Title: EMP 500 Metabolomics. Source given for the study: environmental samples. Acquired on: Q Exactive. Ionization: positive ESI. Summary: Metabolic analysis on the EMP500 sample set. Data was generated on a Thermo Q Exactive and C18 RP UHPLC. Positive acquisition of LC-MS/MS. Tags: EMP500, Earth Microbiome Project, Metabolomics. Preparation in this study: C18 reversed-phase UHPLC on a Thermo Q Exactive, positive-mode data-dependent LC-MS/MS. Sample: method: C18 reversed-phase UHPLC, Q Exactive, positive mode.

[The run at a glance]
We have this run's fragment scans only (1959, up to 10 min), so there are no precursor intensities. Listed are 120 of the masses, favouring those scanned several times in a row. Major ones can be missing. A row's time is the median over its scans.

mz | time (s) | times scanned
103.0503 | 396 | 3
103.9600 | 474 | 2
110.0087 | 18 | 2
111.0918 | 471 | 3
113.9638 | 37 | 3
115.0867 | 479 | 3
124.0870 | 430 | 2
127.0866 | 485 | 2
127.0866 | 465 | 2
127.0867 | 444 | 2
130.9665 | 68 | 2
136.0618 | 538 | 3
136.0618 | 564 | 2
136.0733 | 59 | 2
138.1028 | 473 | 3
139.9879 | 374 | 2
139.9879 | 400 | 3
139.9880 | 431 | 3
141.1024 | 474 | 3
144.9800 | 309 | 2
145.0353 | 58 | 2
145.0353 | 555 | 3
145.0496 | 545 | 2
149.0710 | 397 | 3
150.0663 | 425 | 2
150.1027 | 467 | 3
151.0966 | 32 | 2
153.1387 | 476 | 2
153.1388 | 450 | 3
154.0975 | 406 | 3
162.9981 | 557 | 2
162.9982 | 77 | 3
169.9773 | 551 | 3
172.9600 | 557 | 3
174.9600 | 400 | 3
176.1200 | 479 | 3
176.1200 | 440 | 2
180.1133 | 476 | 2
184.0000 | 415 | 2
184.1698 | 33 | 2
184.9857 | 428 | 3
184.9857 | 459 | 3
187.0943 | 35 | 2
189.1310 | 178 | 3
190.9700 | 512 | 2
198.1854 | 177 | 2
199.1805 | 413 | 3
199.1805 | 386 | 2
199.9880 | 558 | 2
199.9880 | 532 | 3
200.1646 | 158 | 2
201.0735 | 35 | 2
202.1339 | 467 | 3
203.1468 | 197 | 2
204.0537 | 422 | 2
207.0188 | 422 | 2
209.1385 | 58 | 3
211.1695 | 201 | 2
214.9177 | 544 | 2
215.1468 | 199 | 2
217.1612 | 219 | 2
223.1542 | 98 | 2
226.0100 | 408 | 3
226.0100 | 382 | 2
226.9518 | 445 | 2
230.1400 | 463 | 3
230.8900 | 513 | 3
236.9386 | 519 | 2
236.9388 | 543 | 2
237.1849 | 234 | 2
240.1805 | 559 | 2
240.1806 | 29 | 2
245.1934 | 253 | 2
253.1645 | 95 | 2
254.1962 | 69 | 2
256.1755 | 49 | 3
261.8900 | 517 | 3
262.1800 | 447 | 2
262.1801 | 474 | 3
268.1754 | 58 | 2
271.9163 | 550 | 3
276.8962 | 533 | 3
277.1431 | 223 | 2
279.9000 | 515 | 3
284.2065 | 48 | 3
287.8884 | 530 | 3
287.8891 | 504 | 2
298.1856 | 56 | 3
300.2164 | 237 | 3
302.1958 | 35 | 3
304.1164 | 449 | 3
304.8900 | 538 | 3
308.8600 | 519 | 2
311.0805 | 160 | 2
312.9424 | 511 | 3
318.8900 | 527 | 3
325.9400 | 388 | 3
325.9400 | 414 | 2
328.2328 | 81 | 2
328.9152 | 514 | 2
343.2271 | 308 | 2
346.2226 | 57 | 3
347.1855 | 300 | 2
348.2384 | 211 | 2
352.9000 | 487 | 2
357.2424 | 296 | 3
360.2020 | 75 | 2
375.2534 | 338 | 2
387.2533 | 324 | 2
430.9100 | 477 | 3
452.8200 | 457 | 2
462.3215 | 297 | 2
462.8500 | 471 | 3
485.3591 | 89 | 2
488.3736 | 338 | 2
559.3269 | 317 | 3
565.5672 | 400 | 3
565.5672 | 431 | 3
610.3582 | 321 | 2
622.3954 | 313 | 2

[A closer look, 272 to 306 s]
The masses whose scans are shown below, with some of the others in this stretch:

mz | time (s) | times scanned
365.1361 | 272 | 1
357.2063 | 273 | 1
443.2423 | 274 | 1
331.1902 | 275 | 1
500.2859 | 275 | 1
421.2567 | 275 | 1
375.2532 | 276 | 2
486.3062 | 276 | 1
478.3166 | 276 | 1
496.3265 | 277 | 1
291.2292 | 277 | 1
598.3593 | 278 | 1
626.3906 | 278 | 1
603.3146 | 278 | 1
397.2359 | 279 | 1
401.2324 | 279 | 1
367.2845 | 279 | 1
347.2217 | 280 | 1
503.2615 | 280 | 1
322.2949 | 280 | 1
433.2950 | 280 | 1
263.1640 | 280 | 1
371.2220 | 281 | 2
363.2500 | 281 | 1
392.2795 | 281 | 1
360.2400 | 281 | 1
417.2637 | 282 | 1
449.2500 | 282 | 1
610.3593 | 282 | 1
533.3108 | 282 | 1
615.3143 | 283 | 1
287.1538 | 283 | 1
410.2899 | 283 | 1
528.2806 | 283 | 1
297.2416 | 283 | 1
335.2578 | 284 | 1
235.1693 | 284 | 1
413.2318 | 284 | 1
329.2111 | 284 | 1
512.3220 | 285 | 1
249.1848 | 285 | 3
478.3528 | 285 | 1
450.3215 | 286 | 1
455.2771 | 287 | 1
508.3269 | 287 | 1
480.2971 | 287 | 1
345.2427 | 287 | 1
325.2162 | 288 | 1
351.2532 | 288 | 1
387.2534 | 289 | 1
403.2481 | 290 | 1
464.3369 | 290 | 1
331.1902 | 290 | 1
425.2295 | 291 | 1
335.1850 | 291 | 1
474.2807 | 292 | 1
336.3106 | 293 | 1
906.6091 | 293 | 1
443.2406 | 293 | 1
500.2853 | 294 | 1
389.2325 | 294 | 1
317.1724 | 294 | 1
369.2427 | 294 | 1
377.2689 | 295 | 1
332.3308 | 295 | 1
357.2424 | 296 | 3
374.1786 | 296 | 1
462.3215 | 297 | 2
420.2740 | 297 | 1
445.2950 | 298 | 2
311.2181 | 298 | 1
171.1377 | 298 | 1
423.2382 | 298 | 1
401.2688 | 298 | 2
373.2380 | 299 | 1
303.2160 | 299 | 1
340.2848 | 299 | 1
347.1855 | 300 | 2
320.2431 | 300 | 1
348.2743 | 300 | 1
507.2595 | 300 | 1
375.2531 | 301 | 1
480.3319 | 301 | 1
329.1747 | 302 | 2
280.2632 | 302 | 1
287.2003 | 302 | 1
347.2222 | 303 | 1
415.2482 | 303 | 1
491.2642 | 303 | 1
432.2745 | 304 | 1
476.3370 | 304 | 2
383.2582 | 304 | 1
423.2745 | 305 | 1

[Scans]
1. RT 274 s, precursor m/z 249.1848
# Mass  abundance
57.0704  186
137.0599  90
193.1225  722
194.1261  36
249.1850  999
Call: [M+H]+ of C16H24O2, probably 3',5'-Bis(tert-butyl)-4'-hydroxyacetophenone, CC(=O)c1cc(C(C)(C)C)c(O)c(C(C)(C)C)c1.
Fragment ions:
249.1850: precursor
193.1225: C12H17O2+ from *c1cc(C(C)=O)cc(C(C)(C)C)c1O
137.0599: C8H9O2+
57.0704: C4H9+ from *C(C)(C)C
Ranked candidates for C16H24O2 [M+H]+:
3',5'-Bis(tert-butyl)-4'-hydroxyacetophenone, CC(=O)c1cc(C(C)(C)C)c(O)c(C(C)(C)C)c1: 76%
1-(3,5-ditert-butyl-2-hydroxyphenyl)ethanone, CC(=O)c1cc(C(C)(C)C)cc(C(C)(C)C)c1O: 3%
7-tert-butyl-2,2,8-trimethyl-3,4-dihydrochromen-6-ol, Cc1c2c(cc(O)c1C(C)(C)C)CCC(C)(C)O2: 3%
none of these: 18%

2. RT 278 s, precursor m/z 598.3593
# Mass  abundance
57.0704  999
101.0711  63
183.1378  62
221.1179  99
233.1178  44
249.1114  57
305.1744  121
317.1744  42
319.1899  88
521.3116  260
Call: Ion C31H52NO10+, likely [M+NH4]+ of C31H48O10; structure open.
Fragment ions:
521.3116: C29H45O8+
319.1899: C19H27O4+
317.1744: C19H25O4+
305.1744: C18H25O4+
249.1114: C14H17O4+
233.1178: C14H17O3+
221.1179: C13H17O3+
183.1378: C11H19O2+
57.0704: C4H9+

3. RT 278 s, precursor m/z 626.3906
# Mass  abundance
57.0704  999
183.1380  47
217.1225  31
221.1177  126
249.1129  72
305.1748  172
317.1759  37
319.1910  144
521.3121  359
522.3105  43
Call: Formula candidates: C33H56NO10+, score 0.70. If right, neutral C33H52O10, [M+NH4]+. Assuming C33H56NO10+: peaks explained: 521.3121 C29H45O8+, 319.1910 C19H27O4+, 305.1748 C18H25O4+, 249.1129 C14H17O4+, 221.1177 C13H17O3+, 183.1380 C11H19O2+, 57.0704 C4H9+. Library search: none.

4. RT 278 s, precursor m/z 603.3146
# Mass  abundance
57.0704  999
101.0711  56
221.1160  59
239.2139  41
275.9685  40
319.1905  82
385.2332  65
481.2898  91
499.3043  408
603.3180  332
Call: Comes out with scan 2, and together they fit one molecule, C31H48O10, as [M+NH4]+ there and [M+Na]+ here. That would make the ion C31H48NaO10+.
Fragment ions:
603.3180: precursor
319.1905: C19H27O4+
221.1160: C11H18NaO3+
57.0704: C4H9+

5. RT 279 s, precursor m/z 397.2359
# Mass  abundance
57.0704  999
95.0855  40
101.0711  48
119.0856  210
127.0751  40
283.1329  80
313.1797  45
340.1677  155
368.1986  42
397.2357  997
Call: Ion C23H34NaO4+, likely [M+Na]+ of C23H34O4; structure open. Another ion of the same compound would help confirm this.
Fragment ions:
397.2357: precursor
313.1797: C20H25O3+
119.0856: C9H11+
57.0704: C4H9+

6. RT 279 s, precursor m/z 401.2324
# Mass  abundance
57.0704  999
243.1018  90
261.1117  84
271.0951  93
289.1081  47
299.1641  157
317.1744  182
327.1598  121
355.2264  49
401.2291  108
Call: The ion is C24H33O5+.
Fragment ions:
401.2291: precursor
355.2264: C23H31O3+
327.1598: C20H23O4+
317.1744: C19H25O4+
299.1641: C19H23O3+
289.1081: C16H17O5+
261.1117: C15H17O4+
243.1018: C15H15O3+
57.0704: C4H9+

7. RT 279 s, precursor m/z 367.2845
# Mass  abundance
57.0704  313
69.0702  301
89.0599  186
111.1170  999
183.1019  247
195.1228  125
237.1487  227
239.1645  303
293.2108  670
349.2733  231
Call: The ion is C22H39O4+.
Fragment ions:
349.2733: C22H37O3+
293.2108: C18H29O3+
239.1645: C14H23O3+
237.1487: C14H21O3+
183.1019: C10H15O3+
111.1170: C8H15+
69.0702: C5H9+
57.0704: C4H9+

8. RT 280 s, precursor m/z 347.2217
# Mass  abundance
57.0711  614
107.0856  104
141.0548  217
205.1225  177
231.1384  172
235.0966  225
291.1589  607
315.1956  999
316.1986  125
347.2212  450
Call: Ion C21H31O4+, likely [M+H]+ of C21H30O4; structure open.
Fragment ions:
347.2212: precursor
315.1956: C20H27O3+
291.1589: C17H23O4+
235.0966: C13H15O4+
231.1384: C15H19O2+
205.1225: C13H17O2+
141.0548: C7H9O3+
107.0856: C8H11+

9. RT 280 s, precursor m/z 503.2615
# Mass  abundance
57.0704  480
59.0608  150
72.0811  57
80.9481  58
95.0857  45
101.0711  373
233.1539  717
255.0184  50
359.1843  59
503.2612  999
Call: Ion C26H40NaO8+, likely [M+Na]+ of C26H40O8; structure open. Another ion of the same compound would help confirm this.
Fragment ions:
503.2612: precursor
233.1539: C15H21O2+
95.0857: C7H11+
57.0704: C4H9+

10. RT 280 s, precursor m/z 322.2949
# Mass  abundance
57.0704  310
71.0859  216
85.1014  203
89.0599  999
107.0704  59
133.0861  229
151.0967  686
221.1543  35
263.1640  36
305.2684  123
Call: Likely 2-[2-(2-undecoxyethoxy)ethoxy]ethanol, CCCCCCCCCCCOCCOCCOCCO or a close isomer (C17H36O4, [M+NH4]+).
Fragment ions:
305.2684: C17H37O4+
151.0967: C6H15O4+
107.0704: C4H11O3+
85.1014: C6H13+
71.0859: C5H11+
57.0704: C4H9+

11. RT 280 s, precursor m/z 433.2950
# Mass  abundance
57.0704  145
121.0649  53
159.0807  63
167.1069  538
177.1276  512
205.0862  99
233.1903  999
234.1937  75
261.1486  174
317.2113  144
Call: Ion C26H41O5+, likely [M+H]+ of C26H40O5; structure open.
Fragment ions:
317.2113: C20H29O3+
261.1486: C16H21O3+
233.1903: C16H25O+
205.0862: C12H13O3+
177.1276: C12H17O+
167.1069: C10H15O2+
159.0807: C11H11O+
121.0649: C8H9O+
57.0704: C4H9+

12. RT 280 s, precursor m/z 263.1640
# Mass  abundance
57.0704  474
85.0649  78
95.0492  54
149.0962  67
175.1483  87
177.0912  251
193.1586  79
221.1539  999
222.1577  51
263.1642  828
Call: The ion is C16H23O3+.
Fragment ions:
263.1642: precursor
221.1539: C14H21O2+
193.1586: C13H21O+
177.0912: C11H13O2+
175.1483: C13H19+
149.0962: C10H13O+
95.0492: C6H7O+
85.0649: C5H9O+
57.0704: C4H9+

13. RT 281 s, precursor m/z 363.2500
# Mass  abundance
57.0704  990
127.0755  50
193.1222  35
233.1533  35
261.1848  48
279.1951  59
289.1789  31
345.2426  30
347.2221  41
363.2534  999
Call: By mass alone: 127.0755 C7H11O2+, 57.0704 C4H9+. Formula candidates: C17H35N2O6+, score 0.23; C20H36NaO4+, score 0.10. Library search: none.

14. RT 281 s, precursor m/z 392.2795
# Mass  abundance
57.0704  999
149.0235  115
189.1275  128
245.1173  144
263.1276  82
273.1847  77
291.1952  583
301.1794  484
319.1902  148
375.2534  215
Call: Comes out with scan 5, and the two masses fit one molecule, C23H34O4, as [M+Na]+ there and [M+NH4]+ here. That would make the ion C23H38NO4+.
Fragment ions:
375.2534: C23H35O4+
319.1902: C19H27O4+
291.1952: C18H27O3+
273.1847: C18H25O2+
263.1276: C15H19O4+
189.1275: C13H17O+
149.0235: C8H5O3+
57.0704: C4H9+

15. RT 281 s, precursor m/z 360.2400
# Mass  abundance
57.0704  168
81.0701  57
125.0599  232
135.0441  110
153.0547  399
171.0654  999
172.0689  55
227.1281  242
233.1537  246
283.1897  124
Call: Ion C18H34NO6+, likely [M+NH4]+ of C18H30O6; structure open.
Fragment ions:
283.1897: C16H27O4+
233.1537: C15H21O2+
227.1281: C12H19O4+
171.0654: C8H11O4+
153.0547: C8H9O3+
135.0441: C8H7O2+
125.0599: C7H9O2+
81.0701: C6H9+
57.0704: C4H9+

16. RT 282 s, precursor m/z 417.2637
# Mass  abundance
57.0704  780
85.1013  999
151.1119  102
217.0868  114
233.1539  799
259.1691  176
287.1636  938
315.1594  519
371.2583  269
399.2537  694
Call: The ion is C25H37O5+.
Fragment ions:
399.2537: C25H35O4+
371.2583: C24H35O3+
315.1594: C19H23O4+
287.1636: C18H23O3+
259.1691: C17H23O2+
233.1539: C15H21O2+
217.0868: C13H13O3+
151.1119: C10H15O+
85.1013: C6H13+
57.0704: C4H9+

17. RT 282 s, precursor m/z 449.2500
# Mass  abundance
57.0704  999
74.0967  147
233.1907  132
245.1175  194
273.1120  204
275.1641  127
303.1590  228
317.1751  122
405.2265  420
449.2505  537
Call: By mass alone: 74.0967 C4H12N+, 57.0704 C4H9+. No formula scored well. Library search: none.

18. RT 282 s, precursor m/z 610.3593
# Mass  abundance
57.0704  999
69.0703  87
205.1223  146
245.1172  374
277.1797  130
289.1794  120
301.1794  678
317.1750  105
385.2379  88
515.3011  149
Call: Ion C32H52NO10+, likely [M+NH4]+ of C32H48O10; structure open.
Fragment ions:
515.3011: C30H43O7+
385.2379: C24H33O4+
317.1750: C19H25O4+
301.1794: C19H25O3+
289.1794: C18H25O3+
277.1797: C17H25O3+
245.1172: C15H17O3+
205.1223: C13H17O2+
69.0703: C5H9+
57.0704: C4H9+

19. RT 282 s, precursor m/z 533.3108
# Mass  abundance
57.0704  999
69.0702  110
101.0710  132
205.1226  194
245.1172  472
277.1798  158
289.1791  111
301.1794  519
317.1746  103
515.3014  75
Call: Ion C30H45O8+, likely [M+H]+ of C30H44O8; structure open.
Fragment ions:
515.3014: C30H43O7+
317.1746: C19H25O4+
301.1794: C19H25O3+
289.1791: C18H25O3+
277.1798: C17H25O3+
245.1172: C15H17O3+
205.1226: C13H17O2+
69.0702: C5H9+
57.0704: C4H9+

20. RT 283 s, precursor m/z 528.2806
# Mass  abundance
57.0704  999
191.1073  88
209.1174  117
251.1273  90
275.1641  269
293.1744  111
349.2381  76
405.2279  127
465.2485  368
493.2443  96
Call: Ion C26H42NO10+, likely [M+NH4]+ of C26H38O10; structure open.
Fragment ions:
493.2443: C26H37O9+
465.2485: C25H37O8+
405.2279: C23H33O6+
349.2381: C21H33O4+
293.1744: C17H25O4+
275.1641: C17H23O3+
251.1273: C14H19O4+
209.1174: C12H17O3+
191.1073: C12H15O2+
57.0704: C4H9+

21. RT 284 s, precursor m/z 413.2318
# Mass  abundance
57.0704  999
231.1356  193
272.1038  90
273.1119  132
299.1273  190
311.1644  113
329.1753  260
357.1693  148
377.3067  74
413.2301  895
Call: The ion is C25H33O5+.
Fragment ions:
413.2301: precursor
357.1693: C21H25O5+
329.1753: C20H25O4+
311.1644: C20H23O3+
299.1273: C18H19O4+
273.1119: C16H17O4+
57.0704: C4H9+

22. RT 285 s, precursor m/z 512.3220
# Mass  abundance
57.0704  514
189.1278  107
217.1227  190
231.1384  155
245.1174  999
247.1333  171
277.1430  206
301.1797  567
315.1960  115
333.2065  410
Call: Ion C27H46NO8+, likely [M+NH4]+ of C27H42O8; structure open.
Fragment ions:
333.2065: C20H29O4+
277.1430: C16H21O4+
247.1333: C15H19O3+
245.1174: C15H17O3+
231.1384: C15H19O2+
217.1227: C14H17O2+
189.1278: C13H17O+
57.0704: C4H9+

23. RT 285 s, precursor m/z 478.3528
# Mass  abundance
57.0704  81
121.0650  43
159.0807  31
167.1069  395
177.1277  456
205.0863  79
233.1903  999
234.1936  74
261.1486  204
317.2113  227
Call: Ion C28H48NO5+, likely [M+NH4]+ of C28H44O5; structure open.
Fragment ions:
317.2113: C20H29O3+
261.1486: C16H21O3+
233.1903: C16H25O+
205.0863: C12H13O3+
177.1277: C12H17O+
167.1069: C10H15O2+
121.0650: C8H9O+
57.0704: C4H9+

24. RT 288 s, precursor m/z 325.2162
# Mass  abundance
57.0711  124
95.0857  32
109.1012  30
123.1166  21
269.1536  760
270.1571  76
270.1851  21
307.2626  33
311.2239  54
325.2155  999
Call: Ion C22H29O2+, likely [M+H]+ of C22H28O2; structure open.
Fragment ions:
325.2155: precursor
269.1536: C18H21O2+
95.0857: C7H11+

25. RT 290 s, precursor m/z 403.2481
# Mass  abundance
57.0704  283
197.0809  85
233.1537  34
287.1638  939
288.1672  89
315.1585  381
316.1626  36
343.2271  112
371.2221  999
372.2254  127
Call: Ion C24H35O5+, likely [M+H]+ of C24H34O5; structure open.
Fragment ions:
371.2221: C23H31O4+
343.2271: C22H31O3+
315.1585: C19H23O4+
287.1638: C18H23O3+
197.0809: C10H13O4+
57.0704: C4H9+

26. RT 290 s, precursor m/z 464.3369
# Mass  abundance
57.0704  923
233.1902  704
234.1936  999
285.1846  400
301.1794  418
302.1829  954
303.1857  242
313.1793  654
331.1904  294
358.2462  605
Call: Ion C27H46NO5+, likely [M+NH4]+ of C27H42O5; structure open. Some main peaks are unassigned, so the spectrum may be mixed.

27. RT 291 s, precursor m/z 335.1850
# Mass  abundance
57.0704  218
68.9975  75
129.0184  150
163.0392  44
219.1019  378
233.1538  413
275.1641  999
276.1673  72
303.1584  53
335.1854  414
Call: Ion C19H27O5+, likely [M+H]+ of C19H26O5; structure open.
Fragment ions:
335.1854: precursor
303.1584: C18H23O4+
275.1641: C17H23O3+
233.1538: C15H21O2+
219.1019: C13H15O3+
163.0392: C9H7O3+
129.0184: C5H5O4+
68.9975: C3HO2+
57.0704: C4H9+
Ranked candidates for C19H26O5 [M+H]+:
COC(=O)C(=O)CC(=O)c1cc(C(C)(C)C)c(O)c(C(C)(C)C)c1 (in silico): 17%
none of these: 83%

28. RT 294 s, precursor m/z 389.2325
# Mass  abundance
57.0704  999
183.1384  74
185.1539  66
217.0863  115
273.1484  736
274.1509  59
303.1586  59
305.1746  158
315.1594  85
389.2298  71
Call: The ion is C23H33O5+.
Fragment ions:
389.2298: precursor
315.1594: C19H23O4+
305.1746: C18H25O4+
303.1586: C18H23O4+
273.1484: C17H21O3+
217.0863: C13H13O3+
185.1539: C11H21O2+
183.1384: C11H19O2+
57.0704: C4H9+

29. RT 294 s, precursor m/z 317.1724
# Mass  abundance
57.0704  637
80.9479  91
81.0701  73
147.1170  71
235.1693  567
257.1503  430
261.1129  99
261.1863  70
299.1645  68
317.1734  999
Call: Ion C17H26NaO4+, likely [M+Na]+ of C17H26O4; structure open.
Fragment ions:
317.1734: precursor
257.1503: C15H22NaO2+
235.1693: C15H23O2+
147.1170: C11H15+
81.0701: C6H9+
57.0704: C4H9+

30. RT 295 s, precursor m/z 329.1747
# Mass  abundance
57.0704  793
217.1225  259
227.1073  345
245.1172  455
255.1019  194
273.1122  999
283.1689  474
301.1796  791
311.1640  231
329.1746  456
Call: The ion is C20H25O4+.
Fragment ions:
329.1746: precursor
311.1640: C20H23O3+
301.1796: C19H25O3+
283.1689: C19H23O2+
273.1122: C16H17O4+
255.1019: C16H15O3+
245.1172: C15H17O3+
227.1073: C15H15O2+
217.1225: C14H17O2+
57.0704: C4H9+

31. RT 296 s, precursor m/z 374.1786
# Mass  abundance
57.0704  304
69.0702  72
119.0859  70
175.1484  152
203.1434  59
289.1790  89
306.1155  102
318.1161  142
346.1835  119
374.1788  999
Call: Neutral losses: CO to 346.1835, C4H8 to 318.1161, C5H8 to 306.1155. By mass alone: 119.0859 C9H11+, 69.0702 C5H9+, 57.0704 C4H9+. Formula candidates: C21H28NO3S+, score 0.43. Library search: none.

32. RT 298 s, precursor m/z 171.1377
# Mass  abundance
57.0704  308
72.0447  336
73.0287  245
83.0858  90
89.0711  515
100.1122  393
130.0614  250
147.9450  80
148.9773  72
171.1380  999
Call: Ion formula probably C10H19O2+.

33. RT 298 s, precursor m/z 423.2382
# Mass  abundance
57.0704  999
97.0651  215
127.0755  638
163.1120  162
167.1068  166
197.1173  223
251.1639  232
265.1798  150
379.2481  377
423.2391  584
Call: Neutral losses: CO2 to 379.2481. Formula candidates: C23H35O7+, score 0.75. If right, neutral C23H34O7, [M+H]+. Assuming C23H35O7+: fragment formulas: 379.2481 C22H35O5+, 265.1798 C16H25O3+, 251.1639 C15H23O3+, 197.1173 C11H17O3+, 167.1068 C10H15O2+, 163.1120 C11H15O+, 127.0755 C7H11O2+, 97.0651 C6H9O+, 57.0704 C4H9+. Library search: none.

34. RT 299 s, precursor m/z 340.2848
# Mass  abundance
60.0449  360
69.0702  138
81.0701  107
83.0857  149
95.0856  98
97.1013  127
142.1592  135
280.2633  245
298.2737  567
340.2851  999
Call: Ion C20H38NO3+, likely [M+H]+ of C20H37NO3; structure open. Likely class: Fatty Acyls.
Fragment ions:
340.2851: precursor
298.2737: C18H36NO2+
280.2633: C18H34NO+
142.1592: C9H20N+
97.1013: C7H13+
95.0856: C7H11+
83.0857: C6H11+
81.0701: C6H9+
69.0702: C5H9+
60.0449: C2H6NO+

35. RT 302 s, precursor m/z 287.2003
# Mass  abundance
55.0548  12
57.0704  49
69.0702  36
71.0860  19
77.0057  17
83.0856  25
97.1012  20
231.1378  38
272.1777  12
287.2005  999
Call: Ion formula probably C19H27O2+.
Fragment ions:
287.2005: precursor
272.1777: C18H24O2+•
231.1378: C15H19O2+
97.1012: C7H13+
83.0856: C6H11+
71.0860: C5H11+
69.0702: C5H9+
57.0704: C4H9+
55.0548: C4H7+

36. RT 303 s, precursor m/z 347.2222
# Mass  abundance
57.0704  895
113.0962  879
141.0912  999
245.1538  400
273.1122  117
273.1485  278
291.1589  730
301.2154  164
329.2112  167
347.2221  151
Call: The ion is C21H31O4+.
Fragment ions:
347.2221: precursor
329.2112: C21H29O3+
301.2154: C20H29O2+
291.1589: C17H23O4+
273.1485: C17H21O3+
245.1538: C16H21O2+
141.0912: C8H13O2+
113.0962: C7H13O+
57.0704: C4H9+

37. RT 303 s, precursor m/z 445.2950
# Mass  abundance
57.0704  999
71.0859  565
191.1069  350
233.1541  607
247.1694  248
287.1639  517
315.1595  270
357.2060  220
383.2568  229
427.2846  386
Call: The ion is C27H41O5+.
Fragment ions:
427.2846: C27H39O4+
383.2568: C25H35O3+
357.2060: C22H29O4+
315.1595: C19H23O4+
287.1639: C18H23O3+
247.1694: C16H23O2+
233.1541: C15H21O2+
191.1069: C12H15O2+
71.0859: C5H11+
57.0704: C4H9+

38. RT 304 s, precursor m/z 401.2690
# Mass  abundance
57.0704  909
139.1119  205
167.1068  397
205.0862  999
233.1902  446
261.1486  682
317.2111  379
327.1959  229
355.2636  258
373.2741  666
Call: Ion C25H37O4+, likely [M+H]+ of C25H36O4; structure open.
Fragment ions:
373.2741: C24H37O3+
355.2636: C24H35O2+
327.1959: C21H27O3+
317.2111: C20H29O3+
261.1486: C16H21O3+
233.1902: C16H25O+
205.0862: C12H13O3+
167.1068: C10H15O2+
139.1119: C9H15O+
57.0704: C4H9+

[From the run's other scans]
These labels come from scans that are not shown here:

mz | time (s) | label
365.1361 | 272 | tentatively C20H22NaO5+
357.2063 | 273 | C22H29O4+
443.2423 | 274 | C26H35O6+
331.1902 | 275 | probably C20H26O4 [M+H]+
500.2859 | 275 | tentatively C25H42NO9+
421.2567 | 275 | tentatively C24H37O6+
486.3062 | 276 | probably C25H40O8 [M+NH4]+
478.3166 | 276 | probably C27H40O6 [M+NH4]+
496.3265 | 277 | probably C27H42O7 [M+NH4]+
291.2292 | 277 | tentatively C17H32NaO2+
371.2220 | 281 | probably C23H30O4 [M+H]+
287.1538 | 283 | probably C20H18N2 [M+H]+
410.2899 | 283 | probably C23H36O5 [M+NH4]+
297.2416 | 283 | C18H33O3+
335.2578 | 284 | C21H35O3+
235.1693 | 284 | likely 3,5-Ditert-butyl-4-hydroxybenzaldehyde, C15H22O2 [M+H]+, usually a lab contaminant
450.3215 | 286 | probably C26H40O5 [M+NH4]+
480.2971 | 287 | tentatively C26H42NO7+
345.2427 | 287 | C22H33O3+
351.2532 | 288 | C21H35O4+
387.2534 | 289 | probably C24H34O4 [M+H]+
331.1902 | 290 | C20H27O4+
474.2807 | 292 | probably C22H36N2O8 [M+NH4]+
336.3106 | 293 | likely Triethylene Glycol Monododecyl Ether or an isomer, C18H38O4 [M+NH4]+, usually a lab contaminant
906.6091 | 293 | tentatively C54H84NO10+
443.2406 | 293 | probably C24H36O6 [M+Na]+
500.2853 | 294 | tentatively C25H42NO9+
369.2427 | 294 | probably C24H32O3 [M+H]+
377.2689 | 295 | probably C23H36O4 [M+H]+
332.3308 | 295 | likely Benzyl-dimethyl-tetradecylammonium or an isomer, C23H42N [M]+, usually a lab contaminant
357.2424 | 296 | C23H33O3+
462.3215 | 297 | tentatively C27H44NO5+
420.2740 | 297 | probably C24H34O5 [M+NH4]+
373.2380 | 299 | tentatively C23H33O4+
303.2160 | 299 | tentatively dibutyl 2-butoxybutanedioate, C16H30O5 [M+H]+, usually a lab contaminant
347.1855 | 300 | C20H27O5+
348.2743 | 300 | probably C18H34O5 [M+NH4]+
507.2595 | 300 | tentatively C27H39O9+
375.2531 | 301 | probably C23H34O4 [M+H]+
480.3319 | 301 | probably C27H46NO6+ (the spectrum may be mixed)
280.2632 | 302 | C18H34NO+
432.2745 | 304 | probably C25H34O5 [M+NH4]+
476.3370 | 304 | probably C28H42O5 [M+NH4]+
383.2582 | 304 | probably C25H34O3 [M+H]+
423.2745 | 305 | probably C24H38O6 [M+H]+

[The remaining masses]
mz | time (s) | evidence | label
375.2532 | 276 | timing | probably [M+H]+ of the molecule that gives 397.2359 (C23H34O4)
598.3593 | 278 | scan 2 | probably C31H48O10 [M+NH4]+
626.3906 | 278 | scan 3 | unknown
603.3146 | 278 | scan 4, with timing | probably [M+Na]+ of the molecule that gives 598.3593 (C31H48O10)
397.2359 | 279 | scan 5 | probably C23H34O4 [M+Na]+
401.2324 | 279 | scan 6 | C24H33O5+
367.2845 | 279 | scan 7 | C22H39O4+
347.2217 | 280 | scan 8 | probably C21H30O4 [M+H]+
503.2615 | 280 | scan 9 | probably C26H40O8 [M+Na]+
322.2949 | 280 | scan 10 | likely 2-[2-(2-undecoxyethoxy)ethoxy]ethanol or an isomer, C17H36O4 [M+NH4]+, usually a lab contaminant
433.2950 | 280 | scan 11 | probably C26H40O5 [M+H]+
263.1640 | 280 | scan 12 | C16H23O3+
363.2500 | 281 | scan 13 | unknown
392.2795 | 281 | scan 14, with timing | probably [M+NH4]+ of the molecule that gives 397.2359 (C23H34O4)
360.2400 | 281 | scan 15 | probably C18H30O6 [M+NH4]+
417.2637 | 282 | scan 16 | C25H37O5+
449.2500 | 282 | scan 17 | unknown
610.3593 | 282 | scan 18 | probably C32H48O10 [M+NH4]+
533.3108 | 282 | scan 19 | probably C30H44O8 [M+H]+
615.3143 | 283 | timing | probably [M+Na]+ of the molecule that gives 610.3593 (C32H48O10)
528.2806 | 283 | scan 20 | probably C26H38O10 [M+NH4]+
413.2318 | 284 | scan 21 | C25H33O5+
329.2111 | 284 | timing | probably [M+H-H2O]+ of the molecule that gives 347.2217 (C21H30O4)
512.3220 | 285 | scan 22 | probably C27H42O8 [M+NH4]+
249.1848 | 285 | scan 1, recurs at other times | likely 3',5'-Bis(tert-butyl)-4'-hydroxyacetophenone, C16H24O2 [M+H]+, usually a lab contaminant (perhaps background, or a peak's tail)
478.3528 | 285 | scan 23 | probably C28H44O5 [M+NH4]+
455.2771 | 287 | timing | probably [M+Na]+ of the molecule that gives 450.3215 (C26H40O5)
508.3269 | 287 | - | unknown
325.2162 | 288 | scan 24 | probably C22H28O2 [M+H]+
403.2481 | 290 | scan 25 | probably C24H34O5 [M+H]+
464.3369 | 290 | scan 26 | probably C27H42O5 [M+NH4]+ (the spectrum may be mixed)
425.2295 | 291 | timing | probably [M+Na]+ of the molecule that gives 403.2481 (C24H34O5)
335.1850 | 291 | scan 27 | probably C19H26O5 [M+H]+
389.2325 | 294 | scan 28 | C23H33O5+
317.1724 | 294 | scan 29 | probably C17H26O4 [M+Na]+
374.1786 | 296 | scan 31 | unknown
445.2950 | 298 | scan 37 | C27H41O5+
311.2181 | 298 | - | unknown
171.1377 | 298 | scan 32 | tentatively C10H19O2+
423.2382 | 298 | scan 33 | unknown
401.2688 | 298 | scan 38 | probably C25H36O4 [M+H]+
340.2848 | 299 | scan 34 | probably C20H37NO3 [M+H]+
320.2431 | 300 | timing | probably [M+NH4]+ of the molecule that gives 303.2160 (tentatively dibutyl 2-butoxybutanedioate), usually a lab contaminant
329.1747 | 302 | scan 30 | C20H25O4+
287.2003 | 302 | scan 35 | tentatively C19H27O2+
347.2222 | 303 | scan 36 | C21H31O4+
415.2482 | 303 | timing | probably [M+H]+ of the molecule that gives 432.2745 (C25H34O5)
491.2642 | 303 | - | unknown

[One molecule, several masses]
- At 278 s, 2 masses probably come from one molecule, C31H48O10: 598.3593 [M+NH4]+ and 603.3146 [M+Na]+.
- At 279 s, 3 masses probably come from one molecule, C23H34O4: 397.2359 [M+Na]+, 375.2532 [M+H]+ and 392.2795 [M+NH4]+.
- At 280 s, 2 masses probably come from one molecule, C21H30O4: 347.2217 [M+H]+ and 329.2111 [M+H-H2O]+.
- At 282 s, 2 masses probably come from one molecule, C32H48O10: 610.3593 [M+NH4]+ and 615.3143 [M+Na]+.
- At 286 s, 2 masses probably come from one molecule, C26H40O5: 450.3215 [M+NH4]+ and 455.2771 [M+Na]+.
- At 290 s, 2 masses probably come from one molecule, C24H34O5: 403.2481 [M+H]+ and 425.2295 [M+Na]+.
- At 299 s, 2 masses probably come from one molecule, tentatively dibutyl 2-butoxybutanedioate (C16H30O5), usually a lab contaminant: 303.2160 [M+H]+ and 320.2431 [M+NH4]+.
- At 304 s, 2 masses probably come from one molecule, C25H34O5: 432.2745 [M+NH4]+ and 415.2482 [M+H]+.